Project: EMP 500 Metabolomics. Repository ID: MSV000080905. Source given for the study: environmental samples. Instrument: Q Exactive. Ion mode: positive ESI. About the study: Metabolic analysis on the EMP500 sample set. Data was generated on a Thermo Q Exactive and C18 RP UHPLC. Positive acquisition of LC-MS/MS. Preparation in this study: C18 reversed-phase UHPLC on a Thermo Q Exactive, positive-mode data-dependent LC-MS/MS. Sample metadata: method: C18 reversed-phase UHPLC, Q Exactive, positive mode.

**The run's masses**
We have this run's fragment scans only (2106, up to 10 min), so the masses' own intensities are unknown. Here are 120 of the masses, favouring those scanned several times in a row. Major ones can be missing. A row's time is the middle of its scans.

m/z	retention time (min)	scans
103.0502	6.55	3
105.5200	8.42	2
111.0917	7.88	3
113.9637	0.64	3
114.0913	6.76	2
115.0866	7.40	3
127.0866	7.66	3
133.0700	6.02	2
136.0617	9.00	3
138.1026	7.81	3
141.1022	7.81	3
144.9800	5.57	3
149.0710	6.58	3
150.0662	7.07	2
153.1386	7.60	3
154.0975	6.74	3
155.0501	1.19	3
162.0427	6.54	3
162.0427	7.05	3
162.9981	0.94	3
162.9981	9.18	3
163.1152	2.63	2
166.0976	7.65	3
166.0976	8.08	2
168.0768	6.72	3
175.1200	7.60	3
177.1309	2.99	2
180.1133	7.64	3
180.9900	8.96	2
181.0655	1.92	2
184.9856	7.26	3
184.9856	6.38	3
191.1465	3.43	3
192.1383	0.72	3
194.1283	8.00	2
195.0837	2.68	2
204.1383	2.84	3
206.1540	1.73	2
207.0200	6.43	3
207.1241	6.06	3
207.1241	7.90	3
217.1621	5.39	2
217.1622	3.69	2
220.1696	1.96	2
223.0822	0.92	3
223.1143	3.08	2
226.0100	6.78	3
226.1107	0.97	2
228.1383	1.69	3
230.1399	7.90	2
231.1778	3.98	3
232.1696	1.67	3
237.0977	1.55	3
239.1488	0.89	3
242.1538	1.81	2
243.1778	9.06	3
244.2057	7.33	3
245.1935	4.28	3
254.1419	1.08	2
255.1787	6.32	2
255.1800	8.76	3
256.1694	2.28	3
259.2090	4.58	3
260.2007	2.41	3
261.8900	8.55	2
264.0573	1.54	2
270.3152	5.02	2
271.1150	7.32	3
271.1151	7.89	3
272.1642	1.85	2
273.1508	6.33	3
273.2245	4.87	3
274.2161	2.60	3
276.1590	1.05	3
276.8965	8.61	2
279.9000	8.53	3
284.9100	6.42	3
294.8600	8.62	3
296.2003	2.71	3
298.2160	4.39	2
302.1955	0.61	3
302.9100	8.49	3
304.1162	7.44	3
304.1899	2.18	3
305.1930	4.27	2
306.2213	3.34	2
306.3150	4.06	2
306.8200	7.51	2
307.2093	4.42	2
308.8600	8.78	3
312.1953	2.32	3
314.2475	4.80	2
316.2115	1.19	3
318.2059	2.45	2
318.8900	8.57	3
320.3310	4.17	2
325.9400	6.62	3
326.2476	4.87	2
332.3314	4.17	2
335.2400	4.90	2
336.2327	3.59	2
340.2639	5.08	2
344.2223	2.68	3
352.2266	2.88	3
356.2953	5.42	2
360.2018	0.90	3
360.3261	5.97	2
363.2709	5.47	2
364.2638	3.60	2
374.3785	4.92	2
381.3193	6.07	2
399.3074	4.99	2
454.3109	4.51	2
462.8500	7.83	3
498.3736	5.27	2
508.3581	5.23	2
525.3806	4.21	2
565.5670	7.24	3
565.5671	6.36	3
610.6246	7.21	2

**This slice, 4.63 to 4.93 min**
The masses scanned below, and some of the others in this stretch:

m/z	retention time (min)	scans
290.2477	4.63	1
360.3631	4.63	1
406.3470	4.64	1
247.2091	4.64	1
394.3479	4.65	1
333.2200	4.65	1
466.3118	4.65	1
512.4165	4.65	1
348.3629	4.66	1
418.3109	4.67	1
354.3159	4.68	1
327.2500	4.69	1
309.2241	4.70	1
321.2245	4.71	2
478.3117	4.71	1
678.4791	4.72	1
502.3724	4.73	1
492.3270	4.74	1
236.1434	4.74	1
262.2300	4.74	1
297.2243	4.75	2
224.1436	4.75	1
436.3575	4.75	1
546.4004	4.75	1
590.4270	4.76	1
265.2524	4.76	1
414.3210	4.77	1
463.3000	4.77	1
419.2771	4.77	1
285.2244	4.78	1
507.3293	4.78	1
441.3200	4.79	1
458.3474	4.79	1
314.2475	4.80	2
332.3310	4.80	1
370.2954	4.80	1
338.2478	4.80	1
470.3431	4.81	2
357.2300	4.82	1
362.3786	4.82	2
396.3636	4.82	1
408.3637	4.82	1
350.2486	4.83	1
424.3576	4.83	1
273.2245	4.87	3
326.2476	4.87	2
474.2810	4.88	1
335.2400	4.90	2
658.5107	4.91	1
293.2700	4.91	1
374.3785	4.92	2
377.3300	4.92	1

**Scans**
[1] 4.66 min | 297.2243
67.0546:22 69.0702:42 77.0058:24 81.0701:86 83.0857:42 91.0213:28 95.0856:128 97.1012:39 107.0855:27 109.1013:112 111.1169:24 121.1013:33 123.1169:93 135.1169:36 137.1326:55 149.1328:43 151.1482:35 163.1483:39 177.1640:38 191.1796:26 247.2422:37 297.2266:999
By mass alone: 163.1483 C12H19+, 151.1482 C11H19+, 149.1328 C11H17+, 137.1326 C10H17+, 135.1169 C10H15+, 123.1169 C9H15+, 121.1013 C9H13+, 111.1169 C8H15+, 109.1013 C8H13+, 107.0855 C8H11+, 97.1012 C7H13+, 95.0856 C7H11+, 83.0857 C6H11+, 81.0701 C6H9+, 69.0702 C5H9+, 67.0546 C5H7+. Formula candidates: C18H33OS+ 0.31.

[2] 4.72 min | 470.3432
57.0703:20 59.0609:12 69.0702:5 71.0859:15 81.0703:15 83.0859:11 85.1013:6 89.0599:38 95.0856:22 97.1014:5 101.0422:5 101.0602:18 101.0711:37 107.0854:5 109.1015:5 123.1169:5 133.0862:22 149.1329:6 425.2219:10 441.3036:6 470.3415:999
By mass alone: 149.1329 C11H17+, 133.0862 C6H13O3+, 123.1169 C9H15+, 109.1015 C8H13+, 107.0854 C8H11+, 101.0711 C4H9N2O+, 101.0602 C5H9O2+, 97.1014 C7H13+, 95.0856 C7H11+, 89.0599 C4H9O2+, 85.1013 C6H13+, 83.0859 C6H11+, 81.0703 C6H9+, 71.0859 C5H11+, 69.0702 C5H9+, 59.0609 C2H7N2+, 57.0703 C4H9+. Commonly read as 133.0862 (polyethylene glycol unit), 89.0599 (polyethylene glycol unit), though other structures fit.

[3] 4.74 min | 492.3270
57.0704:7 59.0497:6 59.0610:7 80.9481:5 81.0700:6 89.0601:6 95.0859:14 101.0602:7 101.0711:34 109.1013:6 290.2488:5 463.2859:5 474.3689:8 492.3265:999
By mass alone: 109.1013 C8H13+, 101.0711 C4H9N2O+, 101.0602 C5H9O2+, 95.0859 C7H11+, 89.0601 C4H9O2+, 81.0700 C6H9+, 59.0610 C2H7N2+, 59.0497 C3H7O+, 57.0704 C4H9+. Commonly read as 89.0601 (polyethylene glycol unit), though other structures fit.

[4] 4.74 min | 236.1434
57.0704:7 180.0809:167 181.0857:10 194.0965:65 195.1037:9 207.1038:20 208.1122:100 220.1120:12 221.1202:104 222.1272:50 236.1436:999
Likely formula C17H17N ([M+H]+, ion C17H18N+). Likely class: Indoles and derivatives.
Peak formulas, by exact mass: 236.1436 C17H18N+ precursor; 222.1272 C16H16N+ loss of CH2; 221.1202 C16H15N+•; 220.1120 C16H14N+ loss of CH4; 208.1122 C15H14N+ loss of C2H4; 207.1038 C15H13N+•; 194.0965 C14H12N+ loss of C3H6; 180.0809 C13H10N+ loss of C4H8; 57.0704 C4H9+ loss of C13H9N

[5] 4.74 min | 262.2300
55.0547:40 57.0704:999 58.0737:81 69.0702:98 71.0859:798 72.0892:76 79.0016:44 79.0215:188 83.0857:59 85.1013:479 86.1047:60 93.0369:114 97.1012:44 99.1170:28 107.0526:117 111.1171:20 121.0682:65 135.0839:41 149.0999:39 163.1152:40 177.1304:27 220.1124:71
By mass alone: 85.1013 C6H13+, 71.0859 C5H11+, 69.0702 C5H9+, 57.0704 C4H9+. Formula candidates: C15H33ClN+ 0.14.

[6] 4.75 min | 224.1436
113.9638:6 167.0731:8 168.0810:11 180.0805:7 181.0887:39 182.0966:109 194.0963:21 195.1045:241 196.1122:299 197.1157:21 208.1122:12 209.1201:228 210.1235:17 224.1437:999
The ion is C16H18N+.
Peak formulas, by exact mass: 224.1437 C16H18N+ precursor; 209.1201 C15H15N+•; 208.1122 C15H14N+ loss of CH4; 196.1122 C14H14N+ loss of C2H4; 195.1045 C14H13N+•; 194.0963 C14H12N+ loss of C2H6; 182.0966 C13H12N+ loss of C3H6; 181.0887 C13H11N+•

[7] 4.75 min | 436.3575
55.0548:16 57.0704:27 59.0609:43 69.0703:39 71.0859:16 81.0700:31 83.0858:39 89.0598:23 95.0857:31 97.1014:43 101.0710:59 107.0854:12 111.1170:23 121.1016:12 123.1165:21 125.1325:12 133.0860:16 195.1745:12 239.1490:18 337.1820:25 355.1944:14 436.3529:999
By mass alone: 125.1325 C9H17+, 123.1165 C9H15+, 121.1016 C9H13+, 111.1170 C8H15+, 107.0854 C8H11+, 101.0710 C4H9N2O+, 97.1014 C7H13+, 95.0857 C7H11+, 89.0598 C4H9O2+, 83.0858 C6H11+, 81.0700 C6H9+, 71.0859 C5H11+, 69.0703 C5H9+, 59.0609 C2H7N2+, 57.0704 C4H9+, 55.0548 C4H7+. Commonly read as 89.0598 (polyethylene glycol unit), though other structures fit.

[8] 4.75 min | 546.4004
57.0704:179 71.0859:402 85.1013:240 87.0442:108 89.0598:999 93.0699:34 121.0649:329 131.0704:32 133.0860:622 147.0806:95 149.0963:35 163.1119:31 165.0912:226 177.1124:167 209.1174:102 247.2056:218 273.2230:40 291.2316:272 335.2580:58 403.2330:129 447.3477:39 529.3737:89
[M+NH4]+ of C29H52O8; a weak lead is CCCCCCCCCc1ccc(OCCOCCOCCOCCOCCOCCOCCO)cc1 or something close to it. Likely class: Benzene and substituted derivatives.
Possible structures for C29H52O8 [M+NH4]+ (probability): CCCCCCCCCc1ccc(OCCOCCOCCOCCOCCOCCOCCO)cc1: 0.22; CCCCCCC(C)(C)c1ccc(OCCOCCOCCOCCOCCOCCOCCO)cc1: 0.18; something else: 0.60
Peak formulas, by exact mass: 529.3737 C29H53O8+ loss of NH3; 403.2330 C20H35O8+ loss of C9H21N; 291.2316 C19H31O2+; 273.2230 C19H29O+; 247.2056 C17H27O+; 209.1174 C12H17O3+; 165.0912 C10H13O2+; 147.0806 C10H11O+; 121.0649 C8H9O+; 87.0442 C4H7O2+; 85.1013 C6H13+; 71.0859 C5H11+; 57.0704 C4H9+

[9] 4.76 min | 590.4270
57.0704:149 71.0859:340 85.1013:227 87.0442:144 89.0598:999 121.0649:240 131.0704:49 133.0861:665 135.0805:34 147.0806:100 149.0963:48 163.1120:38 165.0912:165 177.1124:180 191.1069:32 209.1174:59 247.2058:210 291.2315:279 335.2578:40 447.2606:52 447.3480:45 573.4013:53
[M+NH4]+ of C31H56O9; a weak lead is CCCCCCCCCc1ccc(OCCOCCOCCOCCOCCOCCOCCOCCO)cc1 or something close to it. Likely class: Phenol ethers.
Possible structures for C31H56O9 [M+NH4]+ (probability): CCCCCCCCCc1ccc(OCCOCCOCCOCCOCCOCCOCCOCCO)cc1: 0.30; CCCCCCC(C)(C)c1ccc(OCCOCCOCCOCCOCCOCCOCCOCCO)cc1: 0.20; something else: 0.50
Peak formulas, by exact mass: 573.4013 C31H57O9+ loss of NH3; 447.3480 C28H47O4+; 447.2606 C22H39O9+ loss of C9H21N; 291.2315 C19H31O2+; 247.2058 C17H27O+; 209.1174 C12H17O3+; 165.0912 C10H13O2+; 149.0963 C10H13O+; 147.0806 C10H11O+; 131.0704 C6H11O3+; 121.0649 C8H9O+; 87.0442 C4H7O2+; 85.1013 C6H13+; 71.0859 C5H11+; 57.0704 C4H9+

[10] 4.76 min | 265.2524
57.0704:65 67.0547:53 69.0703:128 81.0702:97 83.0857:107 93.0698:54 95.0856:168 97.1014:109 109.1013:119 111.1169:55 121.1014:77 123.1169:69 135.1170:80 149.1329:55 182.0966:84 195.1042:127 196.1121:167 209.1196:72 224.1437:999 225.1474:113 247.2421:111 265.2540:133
The ion is C18H33O+. This scan alone may not settle the call. Some main peaks are unassigned, so the spectrum may be mixed.

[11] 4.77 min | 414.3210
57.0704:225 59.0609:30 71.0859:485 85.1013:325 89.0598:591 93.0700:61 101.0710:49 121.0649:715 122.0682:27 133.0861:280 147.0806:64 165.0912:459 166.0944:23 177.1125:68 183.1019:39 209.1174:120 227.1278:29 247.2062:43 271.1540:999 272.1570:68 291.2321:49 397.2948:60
Likely formula C23H40O5 ([M+NH4]+, ion C23H44NO5+).
Peak formulas, by exact mass: 397.2948 C23H41O5+ loss of NH3; 271.1540 C14H23O5+ loss of C9H21N; 209.1174 C12H17O3+; 165.0912 C10H13O2+; 147.0806 C10H11O+; 121.0649 C8H9O+; 93.0700 C7H9+; 85.1013 C6H13+; 71.0859 C5H11+; 57.0704 C4H9+

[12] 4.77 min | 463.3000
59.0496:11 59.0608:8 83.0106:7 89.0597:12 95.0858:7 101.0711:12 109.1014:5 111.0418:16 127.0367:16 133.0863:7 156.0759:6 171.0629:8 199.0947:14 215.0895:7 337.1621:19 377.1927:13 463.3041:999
Likely formula C25H44O6 ([M+Na]+, ion C25H44NaO6+).
Possible structures for C25H44O6 [M+Na]+ (probability): CCCCCCC(C)(C)c1ccc(OCCOCCOCCOCCOCCO)cc1: 0.23; CCC(C)(C)CC(C)(C)c1ccc(OCCOCCOCCOCCOCCO)cc1 (in silico): 0.03; something else: 0.74
Peak formulas, by exact mass: 463.3041 C25H44NaO6+ precursor; 377.1927 C19H30NaO6+ loss of C6H14; 337.1621 C16H26NaO6+ loss of C9H18; 215.0895 C8H16NaO5+; 199.0947 C8H16NaO4+; 171.0629 C6H12NaO4+; 127.0367 C4H8NaO3+; 111.0418 C4H8NaO2+; 109.1014 C8H13+; 95.0858 C7H11+; 83.0106 C2H4NaO2+; 59.0496 C3H7O+

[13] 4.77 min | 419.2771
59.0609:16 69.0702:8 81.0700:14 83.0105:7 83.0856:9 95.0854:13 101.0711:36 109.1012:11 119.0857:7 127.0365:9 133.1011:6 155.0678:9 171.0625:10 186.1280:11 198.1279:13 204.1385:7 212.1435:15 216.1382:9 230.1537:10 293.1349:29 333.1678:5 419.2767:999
Elutes with scan 11, and together they fit one molecule, C23H40O5, as [M+NH4]+ there and [M+Na]+ here. The ion is then C23H40NaO5+.
Possible structures for C23H40O5 [M+Na]+ (probability): CCCCCCCCC(C)C(O)=CC(C)CCC=C(C(=O)OC)C(O)C(C)=O: 0.23; CCCCC(C)CC(O)C=CC1C(O)CC(=O)C1CCCCCCC(=O)OC: 0.04; CCCCC(C)(O)CC=CC1CCC(=O)C1CCCCCCC(=O)C(O)OC: 0.04; something else: 0.69
Peak formulas, by exact mass: 419.2767 C23H40NaO5+ precursor; 333.1678 C17H26NaO5+ loss of C6H14; 293.1349 C14H22NaO5+ loss of C9H18; 171.0625 C6H12NaO4+; 155.0678 C6H12NaO3+; 133.1011 C10H13+; 127.0365 C4H8NaO3+; 119.0857 C9H11+; 109.1012 C8H13+; 95.0854 C7H11+; 83.0856 C6H11+; 83.0105 C2H4NaO2+; 81.0700 C6H9+; 69.0702 C5H9+

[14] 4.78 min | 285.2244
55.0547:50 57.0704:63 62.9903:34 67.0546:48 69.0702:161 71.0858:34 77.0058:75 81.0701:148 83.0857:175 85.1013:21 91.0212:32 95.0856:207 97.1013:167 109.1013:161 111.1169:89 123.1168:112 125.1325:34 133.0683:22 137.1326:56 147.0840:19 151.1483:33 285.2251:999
Likely formula C17H32OS ([M+H]+, ion C17H33OS+).
Peak formulas, by exact mass: 285.2251 C17H33OS+ precursor; 151.1483 C11H19+ loss of C6H14OS; 147.0840 C7H15OS+ loss of C10H18; 137.1326 C10H17+ loss of C7H16OS; 133.0683 C6H13OS+ loss of C11H20; 125.1325 C9H17+ loss of C8H16OS; 123.1168 C9H15+ loss of C8H18OS; 111.1169 C8H15+ loss of C9H18OS; 109.1013 C8H13+ loss of C9H20OS; 97.1013 C7H13+ loss of C10H20OS; 95.0856 C7H11+ loss of C10H22OS; 91.0212 C3H7OS+ loss of C14H26; 85.1013 C6H13+; 83.0857 C6H11+; 81.0701 C6H9+; 77.0058 C2H5OS+; 71.0858 C5H11+; 69.0702 C5H9+; 67.0546 C5H7+; 62.9903 CH3OS+; 57.0704 C4H9+; 55.0547 C4H7+

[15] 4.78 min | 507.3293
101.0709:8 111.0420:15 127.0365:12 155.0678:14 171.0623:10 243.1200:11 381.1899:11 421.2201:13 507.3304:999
Likely formula C27H48O7 ([M+Na]+, ion C27H48NaO7+). Likely class: Benzene and substituted derivatives.
Possible structures for C27H48O7 [M+Na]+ (probability): CCCCCCC(C)(C)c1ccc(OCCOCCOCCOCCOCCOCCO)cc1: 0.48; CCC(C)(C)CC(C)(C)c1ccc(OCCOCCOCCOCCOCCOCCO)cc1 (in silico): 0.03; something else: 0.49
Peak formulas, by exact mass: 507.3304 C27H48NaO7+ precursor; 421.2201 C21H34NaO7+ loss of C6H14; 381.1899 C18H30NaO7+ loss of C9H18; 243.1200 C10H20NaO5+; 171.0623 C6H12NaO4+; 155.0678 C6H12NaO3+; 127.0365 C4H8NaO3+; 111.0420 C4H8NaO2+

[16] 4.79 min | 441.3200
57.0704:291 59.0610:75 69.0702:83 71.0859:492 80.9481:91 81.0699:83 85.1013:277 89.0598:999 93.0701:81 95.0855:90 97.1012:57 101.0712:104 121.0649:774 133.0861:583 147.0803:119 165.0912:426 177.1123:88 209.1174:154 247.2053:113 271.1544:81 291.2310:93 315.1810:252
[M+H]+ of C25H44O6; a weak lead is CCCCCCC(C)(C)c1ccc(OCCOCCOCCOCCOCCO)cc1 or something close to it.
Possible structures for C25H44O6 [M+H]+ (probability): CCCCCCC(C)(C)c1ccc(OCCOCCOCCOCCOCCO)cc1: 0.18; CCCCCCCCCc1ccc(OCCOCCOCCOCCOCCO)cc1: 0.13; something else: 0.69
Peak formulas, by exact mass: 315.1810 C16H27O6+ loss of C9H18; 291.2310 C19H31O2+ loss of C6H14O4; 271.1544 C14H23O5+ loss of C11H22O; 247.2053 C17H27O+ loss of C8H18O5; 209.1174 C12H17O3+; 165.0912 C10H13O2+; 147.0803 C10H11O+; 121.0649 C8H9O+; 97.1012 C7H13+; 95.0855 C7H11+; 93.0701 C7H9+; 85.1013 C6H13+; 81.0699 C6H9+; 71.0859 C5H11+; 69.0702 C5H9+; 57.0704 C4H9+

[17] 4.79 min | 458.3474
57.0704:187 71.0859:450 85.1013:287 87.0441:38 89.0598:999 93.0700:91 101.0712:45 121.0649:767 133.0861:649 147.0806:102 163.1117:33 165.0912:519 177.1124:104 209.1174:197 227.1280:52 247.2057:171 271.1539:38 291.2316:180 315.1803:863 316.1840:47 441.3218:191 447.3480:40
Elutes with scan 16, and together they fit one molecule, C25H44O6, as [M+H]+ there and [M+NH4]+ here. So this ion is probably C25H48NO6+.
Peak formulas, by exact mass: 315.1803 C16H27O6+ loss of C9H21N; 271.1539 C14H23O5+ loss of C11H25NO; 247.2057 C17H27O+; 227.1280 C12H19O4+; 209.1174 C12H17O3+; 165.0912 C10H13O2+; 147.0806 C10H11O+; 121.0649 C8H9O+; 93.0700 C7H9+; 85.1013 C6H13+; 71.0859 C5H11+; 57.0704 C4H9+

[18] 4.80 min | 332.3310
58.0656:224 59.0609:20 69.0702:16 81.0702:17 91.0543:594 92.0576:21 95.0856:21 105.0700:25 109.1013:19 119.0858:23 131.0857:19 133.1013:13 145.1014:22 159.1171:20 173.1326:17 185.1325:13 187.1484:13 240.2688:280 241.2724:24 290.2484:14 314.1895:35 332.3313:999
Likely Benzyl-dimethyl-tetradecylammonium, CCCCCCCCCCCCCC[N+](C)(C)Cc1ccccc1 or a close isomer (C23H42N, [M]+). Likely class: Benzene and substituted derivatives.
Peak formulas, by exact mass: 332.3313 C23H42N+ precursor; 240.2688 C16H34N+ loss of C7H8; 105.0700 C8H9+; 91.0543 C7H7+; 58.0656 C3H8N+

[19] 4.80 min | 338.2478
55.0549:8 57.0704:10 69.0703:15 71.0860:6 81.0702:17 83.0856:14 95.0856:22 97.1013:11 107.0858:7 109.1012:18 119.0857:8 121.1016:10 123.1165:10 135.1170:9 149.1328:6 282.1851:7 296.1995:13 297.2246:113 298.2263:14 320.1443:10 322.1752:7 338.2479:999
Best ion formula, uncertain: C23H32NO+.

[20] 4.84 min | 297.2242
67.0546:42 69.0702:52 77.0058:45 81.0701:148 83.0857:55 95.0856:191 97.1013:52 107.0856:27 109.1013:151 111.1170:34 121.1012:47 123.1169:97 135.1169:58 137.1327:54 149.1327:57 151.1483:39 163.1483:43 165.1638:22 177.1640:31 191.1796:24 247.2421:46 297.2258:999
By mass alone: 165.1638 C12H21+, 163.1483 C12H19+, 151.1483 C11H19+, 149.1327 C11H17+, 137.1327 C10H17+, 135.1169 C10H15+, 123.1169 C9H15+, 121.1012 C9H13+, 111.1170 C8H15+, 109.1013 C8H13+, 107.0856 C8H11+, 97.1013 C7H13+, 95.0856 C7H11+, 83.0857 C6H11+, 81.0701 C6H9+, 69.0702 C5H9+, 67.0546 C5H7+. Formula candidates: C18H33OS+ 0.32.

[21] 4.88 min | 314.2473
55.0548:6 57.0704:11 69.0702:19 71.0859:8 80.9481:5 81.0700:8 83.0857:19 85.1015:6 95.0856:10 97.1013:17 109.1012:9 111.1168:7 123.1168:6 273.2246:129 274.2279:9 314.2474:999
Best ion formula, uncertain: C21H32NO+. This scan alone may not settle the call.

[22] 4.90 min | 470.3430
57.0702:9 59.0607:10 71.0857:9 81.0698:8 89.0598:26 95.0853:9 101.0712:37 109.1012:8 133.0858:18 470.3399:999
By mass alone: 109.1012 C8H13+, 101.0712 C4H9N2O+, 95.0853 C7H11+, 89.0598 C4H9O2+, 81.0698 C6H9+, 71.0857 C5H11+, 59.0607 C2H7N2+, 57.0702 C4H9+. Commonly read as 89.0598 (polyethylene glycol unit), though other structures fit.

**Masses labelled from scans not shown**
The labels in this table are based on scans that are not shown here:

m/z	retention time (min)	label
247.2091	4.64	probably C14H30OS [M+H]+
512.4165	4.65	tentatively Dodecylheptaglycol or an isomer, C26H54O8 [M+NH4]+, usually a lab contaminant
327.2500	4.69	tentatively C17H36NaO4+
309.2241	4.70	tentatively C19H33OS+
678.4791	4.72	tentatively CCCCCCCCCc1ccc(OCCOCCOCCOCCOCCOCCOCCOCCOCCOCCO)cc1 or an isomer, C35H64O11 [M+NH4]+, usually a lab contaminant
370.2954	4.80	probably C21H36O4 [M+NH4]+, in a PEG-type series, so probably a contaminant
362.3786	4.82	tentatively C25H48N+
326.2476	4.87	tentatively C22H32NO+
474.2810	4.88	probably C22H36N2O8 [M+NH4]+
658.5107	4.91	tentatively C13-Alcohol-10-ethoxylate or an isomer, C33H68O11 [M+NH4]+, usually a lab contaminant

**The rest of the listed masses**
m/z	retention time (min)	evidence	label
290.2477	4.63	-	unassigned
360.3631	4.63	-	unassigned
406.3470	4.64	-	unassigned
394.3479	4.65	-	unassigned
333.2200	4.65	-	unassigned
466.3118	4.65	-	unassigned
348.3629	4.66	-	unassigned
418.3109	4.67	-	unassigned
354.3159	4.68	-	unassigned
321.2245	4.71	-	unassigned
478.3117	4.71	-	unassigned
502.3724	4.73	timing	probably [M+NH4]+ of the molecule that gives 507.3293 (C27H48O7)
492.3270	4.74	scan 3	unassigned
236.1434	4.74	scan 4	probably C17H17N [M+H]+
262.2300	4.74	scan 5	unassigned
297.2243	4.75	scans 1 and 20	unassigned
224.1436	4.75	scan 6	C16H18N+
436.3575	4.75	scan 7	unassigned
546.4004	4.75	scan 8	tentatively CCCCCCCCCc1ccc(OCCOCCOCCOCCOCCOCCOCCO)cc1 or an isomer, C29H52O8 [M+NH4]+, usually a lab contaminant
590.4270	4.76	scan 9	tentatively CCCCCCCCCc1ccc(OCCOCCOCCOCCOCCOCCOCCOCCO)cc1 or an isomer, C31H56O9 [M+NH4]+, usually a lab contaminant
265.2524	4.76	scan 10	probably C18H33O+ (the spectrum may be mixed)
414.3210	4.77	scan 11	probably C23H40O5 [M+NH4]+, in a PEG-type series, so probably a contaminant
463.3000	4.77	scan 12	probably C25H44O6 [M+Na]+
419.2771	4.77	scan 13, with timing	probably [M+Na]+ of the molecule that gives 414.3210 (C23H40O5), in a PEG-type series, so probably a contaminant
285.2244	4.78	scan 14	probably C17H32OS [M+H]+
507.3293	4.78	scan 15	probably C27H48O7 [M+Na]+
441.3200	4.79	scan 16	tentatively CCCCCCC(C)(C)c1ccc(OCCOCCOCCOCCOCCO)cc1 or an isomer, C25H44O6 [M+H]+, usually a lab contaminant
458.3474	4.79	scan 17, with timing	probably [M+NH4]+ of the molecule that gives 441.3200 (tentatively CCCCCCC(C)(C)c1ccc(OCCOCCOCCOCCOCCO)cc1 or an isomer), usually a lab contaminant
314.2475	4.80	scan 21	tentatively C21H32NO+
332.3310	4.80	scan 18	likely Benzyl-dimethyl-tetradecylammonium or an isomer, C23H42N [M]+, usually a lab contaminant
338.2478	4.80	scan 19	tentatively C23H32NO+
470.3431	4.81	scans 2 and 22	unassigned
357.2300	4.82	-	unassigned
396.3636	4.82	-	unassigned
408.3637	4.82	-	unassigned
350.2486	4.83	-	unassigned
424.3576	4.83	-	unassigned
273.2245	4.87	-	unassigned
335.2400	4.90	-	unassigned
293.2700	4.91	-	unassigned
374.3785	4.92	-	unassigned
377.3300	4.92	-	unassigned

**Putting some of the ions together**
- At 4.77 min, 2 masses probably come from one molecule, C23H40O5, in a PEG-type series, so probably a contaminant: 414.3210 [M+NH4]+ and 419.2771 [M+Na]+.
- At 4.78 min, 2 masses probably come from one molecule, C27H48O7: 507.3293 [M+Na]+ and 502.3724 [M+NH4]+.
- At 4.79 min, 2 masses probably come from one molecule, tentatively CCCCCCC(C)(C)c1ccc(OCCOCCOCCOCCOCCO)cc1 or an isomer (C25H44O6), usually a lab contaminant: 441.3200 [M+H]+ and 458.3474 [M+NH4]+.